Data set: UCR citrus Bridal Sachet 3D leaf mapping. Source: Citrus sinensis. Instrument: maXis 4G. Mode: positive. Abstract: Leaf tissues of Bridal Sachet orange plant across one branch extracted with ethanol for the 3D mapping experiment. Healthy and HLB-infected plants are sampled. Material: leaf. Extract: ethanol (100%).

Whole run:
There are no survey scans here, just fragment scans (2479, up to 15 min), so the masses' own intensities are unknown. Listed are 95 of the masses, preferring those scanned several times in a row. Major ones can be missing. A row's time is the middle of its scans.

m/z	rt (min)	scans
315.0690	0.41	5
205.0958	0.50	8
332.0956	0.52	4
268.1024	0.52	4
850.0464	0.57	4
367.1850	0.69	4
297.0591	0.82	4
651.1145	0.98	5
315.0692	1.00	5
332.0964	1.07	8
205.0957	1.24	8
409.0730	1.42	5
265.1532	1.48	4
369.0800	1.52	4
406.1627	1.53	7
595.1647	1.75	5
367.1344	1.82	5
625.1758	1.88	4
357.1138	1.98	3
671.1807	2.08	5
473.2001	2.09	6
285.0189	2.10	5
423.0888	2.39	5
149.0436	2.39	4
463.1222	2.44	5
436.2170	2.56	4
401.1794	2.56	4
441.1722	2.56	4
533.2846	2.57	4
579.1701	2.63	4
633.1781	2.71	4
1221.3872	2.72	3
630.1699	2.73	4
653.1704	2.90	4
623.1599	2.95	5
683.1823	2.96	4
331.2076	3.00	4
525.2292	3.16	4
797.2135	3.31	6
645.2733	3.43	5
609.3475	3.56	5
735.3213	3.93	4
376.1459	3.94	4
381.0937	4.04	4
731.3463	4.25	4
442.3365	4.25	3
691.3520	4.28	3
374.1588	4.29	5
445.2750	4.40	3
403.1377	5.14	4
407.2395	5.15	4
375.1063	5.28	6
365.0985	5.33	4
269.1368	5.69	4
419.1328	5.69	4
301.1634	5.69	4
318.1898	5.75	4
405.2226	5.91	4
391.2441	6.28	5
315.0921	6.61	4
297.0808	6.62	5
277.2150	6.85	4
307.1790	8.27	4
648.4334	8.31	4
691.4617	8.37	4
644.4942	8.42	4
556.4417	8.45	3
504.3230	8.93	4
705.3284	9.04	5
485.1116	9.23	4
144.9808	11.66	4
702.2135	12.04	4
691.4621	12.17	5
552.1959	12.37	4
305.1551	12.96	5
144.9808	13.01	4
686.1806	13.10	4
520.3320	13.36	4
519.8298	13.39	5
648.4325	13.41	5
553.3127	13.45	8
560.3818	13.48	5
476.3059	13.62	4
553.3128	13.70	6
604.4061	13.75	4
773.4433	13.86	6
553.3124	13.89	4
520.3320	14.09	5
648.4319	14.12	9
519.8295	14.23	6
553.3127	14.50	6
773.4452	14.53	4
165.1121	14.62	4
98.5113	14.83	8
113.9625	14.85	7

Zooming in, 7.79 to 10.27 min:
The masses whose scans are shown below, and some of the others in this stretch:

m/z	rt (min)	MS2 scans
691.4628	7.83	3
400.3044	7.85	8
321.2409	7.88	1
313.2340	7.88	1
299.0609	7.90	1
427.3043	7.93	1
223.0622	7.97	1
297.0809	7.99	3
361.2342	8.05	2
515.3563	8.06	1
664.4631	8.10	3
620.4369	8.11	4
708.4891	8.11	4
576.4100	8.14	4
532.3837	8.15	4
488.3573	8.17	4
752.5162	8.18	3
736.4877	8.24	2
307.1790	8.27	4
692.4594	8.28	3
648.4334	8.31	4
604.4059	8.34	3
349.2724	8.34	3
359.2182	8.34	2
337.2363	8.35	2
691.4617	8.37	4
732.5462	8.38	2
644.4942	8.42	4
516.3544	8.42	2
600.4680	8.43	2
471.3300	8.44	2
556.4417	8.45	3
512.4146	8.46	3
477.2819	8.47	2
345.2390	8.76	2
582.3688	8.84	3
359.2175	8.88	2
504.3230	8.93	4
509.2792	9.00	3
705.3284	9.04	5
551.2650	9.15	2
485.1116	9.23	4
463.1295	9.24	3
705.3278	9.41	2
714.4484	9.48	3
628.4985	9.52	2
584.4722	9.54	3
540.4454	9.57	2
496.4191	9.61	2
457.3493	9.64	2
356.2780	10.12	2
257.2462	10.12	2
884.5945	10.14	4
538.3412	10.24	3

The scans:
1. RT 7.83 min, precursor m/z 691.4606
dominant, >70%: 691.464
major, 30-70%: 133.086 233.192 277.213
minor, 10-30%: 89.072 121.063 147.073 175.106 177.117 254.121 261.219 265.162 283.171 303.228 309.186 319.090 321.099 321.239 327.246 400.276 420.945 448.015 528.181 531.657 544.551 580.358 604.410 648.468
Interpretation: Tentative composition C36H67O12+. A better scan would help confirm this.

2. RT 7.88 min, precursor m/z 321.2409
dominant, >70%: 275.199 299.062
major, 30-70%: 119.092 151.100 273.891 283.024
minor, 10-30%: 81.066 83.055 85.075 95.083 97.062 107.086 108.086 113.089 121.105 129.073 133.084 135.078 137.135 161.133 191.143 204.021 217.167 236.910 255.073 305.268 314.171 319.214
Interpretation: Tentative composition C20H33O3+. A better scan would help confirm this. Some main peaks are unassigned, so the spectrum may be mixed.

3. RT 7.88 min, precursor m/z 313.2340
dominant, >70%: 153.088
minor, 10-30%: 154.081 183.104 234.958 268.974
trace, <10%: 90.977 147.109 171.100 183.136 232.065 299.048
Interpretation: Tentatively Luperox 101, CC(C)(C)OOC(C)(C)CCC(C)(C)OOC(C)(C)C (C16H34O4, [M+Na]+). This ion alone may not settle the call.

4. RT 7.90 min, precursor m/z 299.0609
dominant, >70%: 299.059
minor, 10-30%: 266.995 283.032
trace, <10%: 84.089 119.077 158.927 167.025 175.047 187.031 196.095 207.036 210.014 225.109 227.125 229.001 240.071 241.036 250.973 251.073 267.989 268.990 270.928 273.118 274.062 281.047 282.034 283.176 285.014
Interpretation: Tentative composition C12H16N2O3PS+.

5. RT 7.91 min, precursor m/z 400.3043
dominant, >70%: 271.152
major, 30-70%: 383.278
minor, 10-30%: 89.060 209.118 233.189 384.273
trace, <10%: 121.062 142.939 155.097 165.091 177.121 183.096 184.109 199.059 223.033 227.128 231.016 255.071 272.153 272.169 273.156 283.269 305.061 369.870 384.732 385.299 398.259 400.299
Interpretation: Peaks explained: 383.278 C22H39O5+, 271.152 C14H23O5+. Tentative composition C22H42NO5+.

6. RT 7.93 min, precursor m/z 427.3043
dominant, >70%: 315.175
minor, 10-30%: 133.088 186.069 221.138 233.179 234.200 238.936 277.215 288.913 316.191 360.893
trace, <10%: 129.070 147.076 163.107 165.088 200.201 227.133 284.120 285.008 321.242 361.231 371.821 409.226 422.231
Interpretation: The ion is C24H43O6+. A better scan would help confirm this. Some main peaks are unassigned, so the spectrum may be mixed.

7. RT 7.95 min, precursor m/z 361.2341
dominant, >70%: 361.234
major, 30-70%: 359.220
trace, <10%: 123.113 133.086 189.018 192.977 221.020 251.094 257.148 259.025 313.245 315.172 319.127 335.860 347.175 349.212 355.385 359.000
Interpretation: Tentative composition C20H34NaO4+. A better scan would help confirm this.

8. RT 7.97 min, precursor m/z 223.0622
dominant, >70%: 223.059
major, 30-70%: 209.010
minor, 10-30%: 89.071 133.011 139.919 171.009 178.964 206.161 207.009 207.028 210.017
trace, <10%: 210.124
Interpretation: Reads as siloxane background ion. A better scan would help confirm this.

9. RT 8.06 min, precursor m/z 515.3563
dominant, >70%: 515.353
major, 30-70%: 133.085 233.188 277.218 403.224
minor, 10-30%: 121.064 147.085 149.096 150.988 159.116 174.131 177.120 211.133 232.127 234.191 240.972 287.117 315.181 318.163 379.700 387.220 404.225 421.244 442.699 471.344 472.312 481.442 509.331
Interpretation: Tentative composition C28H51O8+. A better scan would help confirm this.

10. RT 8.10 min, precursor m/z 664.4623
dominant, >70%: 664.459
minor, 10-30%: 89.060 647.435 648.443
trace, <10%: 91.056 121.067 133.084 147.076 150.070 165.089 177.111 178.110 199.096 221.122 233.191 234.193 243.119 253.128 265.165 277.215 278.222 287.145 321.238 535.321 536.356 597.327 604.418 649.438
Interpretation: Assigned ions: 647.435 C34H63O11+, 277.215 C18H29O2+, 265.165 C12H25O6+, 199.096 C10H15O4+, 133.084 C6H13O3+, 89.060 C4H9O2+. Tentative composition C34H66NO11+.
Chance of each structure for C34H62O11 [M+NH4]+:
  CCCCCCCCc1ccc(OCCOCCOCCOCCOCCOCCOCCOCCOCCOCCO)cc1, p=14%
  CC(C)(C)c1ccc(OCCOCCOCCOCCOCCOCCOCCOCCOCCOCCO)c(C(C)(C)C)c1, p=11%
  not listed, p=75%

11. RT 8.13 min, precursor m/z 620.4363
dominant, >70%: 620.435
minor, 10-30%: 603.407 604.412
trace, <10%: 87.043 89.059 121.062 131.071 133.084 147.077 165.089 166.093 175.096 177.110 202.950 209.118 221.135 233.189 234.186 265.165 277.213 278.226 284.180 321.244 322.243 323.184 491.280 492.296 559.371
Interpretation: Fragment formulas: 603.407 C32H59O10+, 277.213 C18H29O2+, 133.084 C6H13O3+. Tentatively Igepal CA, CC(C)(C)CC(C)(C)c1ccc(OCCOCCOCCOCCOCCOCCOCCOCCOCCO)cc1 (C32H58O10, [M+NH4]+). Likely class: Benzene and substituted derivatives.
Chance of each structure for C32H58O10 [M+NH4]+:
  Igepal CA, CC(C)(C)CC(C)(C)c1ccc(OCCOCCOCCOCCOCCOCCOCCOCCOCCO)cc1, p=58%
  CCCCCCCCc1ccc(OCCOCCOCCOCCOCCOCCOCCOCCOCCO)cc1, p=13%
  not listed, p=29%

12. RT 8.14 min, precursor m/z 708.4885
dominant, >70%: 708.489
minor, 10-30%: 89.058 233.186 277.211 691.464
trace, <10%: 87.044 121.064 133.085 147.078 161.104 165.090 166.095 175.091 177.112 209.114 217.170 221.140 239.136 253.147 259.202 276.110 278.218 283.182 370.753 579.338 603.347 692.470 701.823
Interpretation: The ion is C36H70NO12+. A better scan would help confirm this.

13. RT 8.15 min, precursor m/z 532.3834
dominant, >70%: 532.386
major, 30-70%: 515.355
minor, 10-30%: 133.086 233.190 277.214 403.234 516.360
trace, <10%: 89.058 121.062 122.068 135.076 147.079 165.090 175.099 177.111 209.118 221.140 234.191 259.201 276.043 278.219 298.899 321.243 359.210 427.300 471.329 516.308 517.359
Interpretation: Fragment formulas: 515.355 C28H51O8+, 403.234 C20H35O8+, 233.190 C16H25O+. Likely CC(C)(C)CC(C)(C)c1ccc(OCCOCCOCCOCCOCCOCCOCCO)cc1 (C28H50O8, [M+NH4]+).
Chance of each structure for C28H50O8 [M+NH4]+:
  CC(C)(C)CC(C)(C)c1ccc(OCCOCCOCCOCCOCCOCCOCCO)cc1, p=75%
  CCCCCC(C)(C)c1ccc(OCCOCCOCCOCCOCCOCCOCCO)cc1, p=4%
  not listed, p=21%

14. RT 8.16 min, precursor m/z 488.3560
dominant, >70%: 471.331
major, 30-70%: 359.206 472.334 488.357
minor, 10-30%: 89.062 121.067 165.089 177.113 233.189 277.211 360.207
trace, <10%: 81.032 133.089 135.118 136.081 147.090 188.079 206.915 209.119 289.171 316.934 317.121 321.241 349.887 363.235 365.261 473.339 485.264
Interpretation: Likely CC(C)(C)CC(C)(C)c1ccc(OCCOCCOCCOCCOCCOCCO)cc1 (C26H46O7, [M+NH4]+). Likely class: Benzene and substituted derivatives. A better scan would help confirm this.
Chance of each structure for C26H46O7 [M+NH4]+:
  CC(C)(C)CC(C)(C)c1ccc(OCCOCCOCCOCCOCCOCCO)cc1, p=73%
  not listed, p=27%

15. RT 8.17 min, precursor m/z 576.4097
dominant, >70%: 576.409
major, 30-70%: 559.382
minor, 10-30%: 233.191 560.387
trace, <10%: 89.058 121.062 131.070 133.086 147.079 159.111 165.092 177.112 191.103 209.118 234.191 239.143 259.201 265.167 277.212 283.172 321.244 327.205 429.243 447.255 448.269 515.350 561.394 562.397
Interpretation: Assigned product ions: 559.382 C30H55O9+, 233.191 C16H25O+, 177.112 C8H17O4+, 133.086 C6H13O3+. Likely Anapoe-X-114, CC(C)(C)CC(C)(C)c1ccc(OCCOCCOCCOCCOCCOCCOCCOCCO)cc1 (C30H54O9, [M+NH4]+).
Chance of each structure for C30H54O9 [M+NH4]+:
  Anapoe-X-114, CC(C)(C)CC(C)(C)c1ccc(OCCOCCOCCOCCOCCOCCOCCOCCO)cc1, p=74%
  CCCCCCCCc1ccc(OCCOCCOCCOCCOCCOCCOCCOCCO)cc1, p=4%
  not listed, p=22%

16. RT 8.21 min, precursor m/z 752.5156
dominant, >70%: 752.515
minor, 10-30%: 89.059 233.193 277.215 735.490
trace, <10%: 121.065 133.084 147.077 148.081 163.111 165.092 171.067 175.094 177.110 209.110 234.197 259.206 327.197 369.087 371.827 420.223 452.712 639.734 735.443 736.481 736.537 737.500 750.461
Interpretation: Fragment formulas: 736.481 C37H70NO13+, 735.490 C38H71O13+, 277.215 C18H29O2+, 133.084 C6H13O3+, 121.065 C8H9O+, 89.059 C4H9O2+. Tentative composition C38H74NO13+.
Chance of each structure for C38H70O13 [M+NH4]+:
  CCCCCCCCc1ccc(OCCOCCOCCOCCOCCOCCOCCOCCOCCOCCOCCOCCO)cc1, p=10%
  CC(C)(C)CC(C)(C)c1ccc(OCCOCCOCCOCCOCCOCCOCCOCCOCCOCCOCCOCCO)cc1, p=9%
  not listed, p=81%

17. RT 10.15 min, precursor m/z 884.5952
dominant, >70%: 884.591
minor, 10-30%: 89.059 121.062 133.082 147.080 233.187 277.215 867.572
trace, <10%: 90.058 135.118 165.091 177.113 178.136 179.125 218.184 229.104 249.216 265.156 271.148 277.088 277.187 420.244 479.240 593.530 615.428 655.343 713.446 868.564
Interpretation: Losses from the precursor: NH3 to 867.572. Fragments with one fitting formula: 89.059 C4H9O2+.

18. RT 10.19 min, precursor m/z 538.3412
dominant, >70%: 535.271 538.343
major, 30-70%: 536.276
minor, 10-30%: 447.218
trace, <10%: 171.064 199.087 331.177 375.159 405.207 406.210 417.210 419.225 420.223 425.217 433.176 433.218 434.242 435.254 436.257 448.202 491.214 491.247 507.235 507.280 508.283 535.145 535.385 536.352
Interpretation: Reads as siloxane background ion. A better scan would help confirm this.

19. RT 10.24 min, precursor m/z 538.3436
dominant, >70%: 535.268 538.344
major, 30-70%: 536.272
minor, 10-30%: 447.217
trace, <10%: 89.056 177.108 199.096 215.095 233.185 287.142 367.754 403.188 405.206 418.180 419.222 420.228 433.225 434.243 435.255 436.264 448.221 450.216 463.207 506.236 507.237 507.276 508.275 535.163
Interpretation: Reads as siloxane background ion. A better scan would help confirm this.

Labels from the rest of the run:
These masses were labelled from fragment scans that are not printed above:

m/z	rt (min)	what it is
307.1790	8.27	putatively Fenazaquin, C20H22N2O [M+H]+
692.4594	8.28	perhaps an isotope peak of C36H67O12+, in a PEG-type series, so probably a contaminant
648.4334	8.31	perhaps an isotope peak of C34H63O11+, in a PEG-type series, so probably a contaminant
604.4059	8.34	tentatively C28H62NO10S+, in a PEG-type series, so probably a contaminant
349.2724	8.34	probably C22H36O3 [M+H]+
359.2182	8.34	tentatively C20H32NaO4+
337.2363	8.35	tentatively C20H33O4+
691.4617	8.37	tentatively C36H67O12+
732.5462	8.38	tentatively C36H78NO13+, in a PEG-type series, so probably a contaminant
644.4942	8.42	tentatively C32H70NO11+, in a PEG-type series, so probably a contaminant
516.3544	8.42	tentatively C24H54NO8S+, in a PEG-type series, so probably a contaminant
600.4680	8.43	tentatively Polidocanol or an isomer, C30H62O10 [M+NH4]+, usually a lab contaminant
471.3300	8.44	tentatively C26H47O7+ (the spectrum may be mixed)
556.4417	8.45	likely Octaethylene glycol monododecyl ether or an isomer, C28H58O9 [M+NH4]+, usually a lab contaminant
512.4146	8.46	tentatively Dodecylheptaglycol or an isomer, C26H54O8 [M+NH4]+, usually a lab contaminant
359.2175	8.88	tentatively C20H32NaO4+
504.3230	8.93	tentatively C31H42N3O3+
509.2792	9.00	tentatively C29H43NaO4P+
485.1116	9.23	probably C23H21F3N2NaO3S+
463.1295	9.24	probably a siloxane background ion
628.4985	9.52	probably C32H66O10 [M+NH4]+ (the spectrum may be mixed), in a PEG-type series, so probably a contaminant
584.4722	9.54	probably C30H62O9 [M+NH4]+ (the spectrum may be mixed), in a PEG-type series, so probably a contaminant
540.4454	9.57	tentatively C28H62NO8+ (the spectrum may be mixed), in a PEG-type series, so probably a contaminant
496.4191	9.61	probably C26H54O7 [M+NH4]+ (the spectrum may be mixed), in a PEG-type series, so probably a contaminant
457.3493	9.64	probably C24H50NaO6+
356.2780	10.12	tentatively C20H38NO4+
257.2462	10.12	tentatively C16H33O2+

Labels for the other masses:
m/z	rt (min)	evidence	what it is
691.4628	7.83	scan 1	tentatively C36H67O12+
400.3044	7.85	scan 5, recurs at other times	tentatively C22H42NO5+ (perhaps background, or a peak's tail)
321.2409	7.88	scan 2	tentatively C20H33O3+ (the spectrum may be mixed)
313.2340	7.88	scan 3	tentatively Luperox 101, C16H34O4 [M+Na]+, usually a lab contaminant
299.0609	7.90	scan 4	tentatively C12H16N2O3PS+
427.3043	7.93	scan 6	probably C24H43O6+ (the spectrum may be mixed)
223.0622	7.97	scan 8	probably a siloxane background ion
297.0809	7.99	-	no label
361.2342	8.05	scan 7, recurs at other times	tentatively C20H34NaO4+ (perhaps background, or a peak's tail)
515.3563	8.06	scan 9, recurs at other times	tentatively C28H51O8+ (perhaps background, or a peak's tail)
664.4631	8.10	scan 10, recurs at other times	tentatively C34H66NO11+ (perhaps background, or a peak's tail)
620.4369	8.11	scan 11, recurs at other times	tentatively Igepal CA, C32H58O10 [M+NH4]+, usually a lab contaminant (perhaps background, or a peak's tail)
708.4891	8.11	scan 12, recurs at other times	probably C36H70NO12+ (perhaps background, or a peak's tail)
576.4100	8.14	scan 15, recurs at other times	likely Anapoe-X-114, C30H54O9 [M+NH4]+, usually a lab contaminant (perhaps background, or a peak's tail)
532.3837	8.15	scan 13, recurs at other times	likely CC(C)(C)CC(C)(C)c1ccc(OCCOCCOCCOCCOCCOCCOCCO)cc1, C28H50O8 [M+NH4]+, usually a lab contaminant (perhaps background, or a peak's tail)
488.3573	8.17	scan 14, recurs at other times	likely CC(C)(C)CC(C)(C)c1ccc(OCCOCCOCCOCCOCCOCCO)cc1, C26H46O7 [M+NH4]+, usually a lab contaminant (perhaps background, or a peak's tail)
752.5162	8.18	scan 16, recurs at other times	tentatively C38H74NO13+ (perhaps background, or a peak's tail)
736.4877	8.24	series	probably an ethoxylated polymer, in a series 44.026 Da apart in neutral mass
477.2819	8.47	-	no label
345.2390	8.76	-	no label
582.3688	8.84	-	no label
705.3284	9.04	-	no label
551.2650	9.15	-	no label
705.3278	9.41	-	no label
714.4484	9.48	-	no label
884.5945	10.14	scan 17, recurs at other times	no label (perhaps background, or a peak's tail)
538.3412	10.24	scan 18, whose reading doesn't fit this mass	no label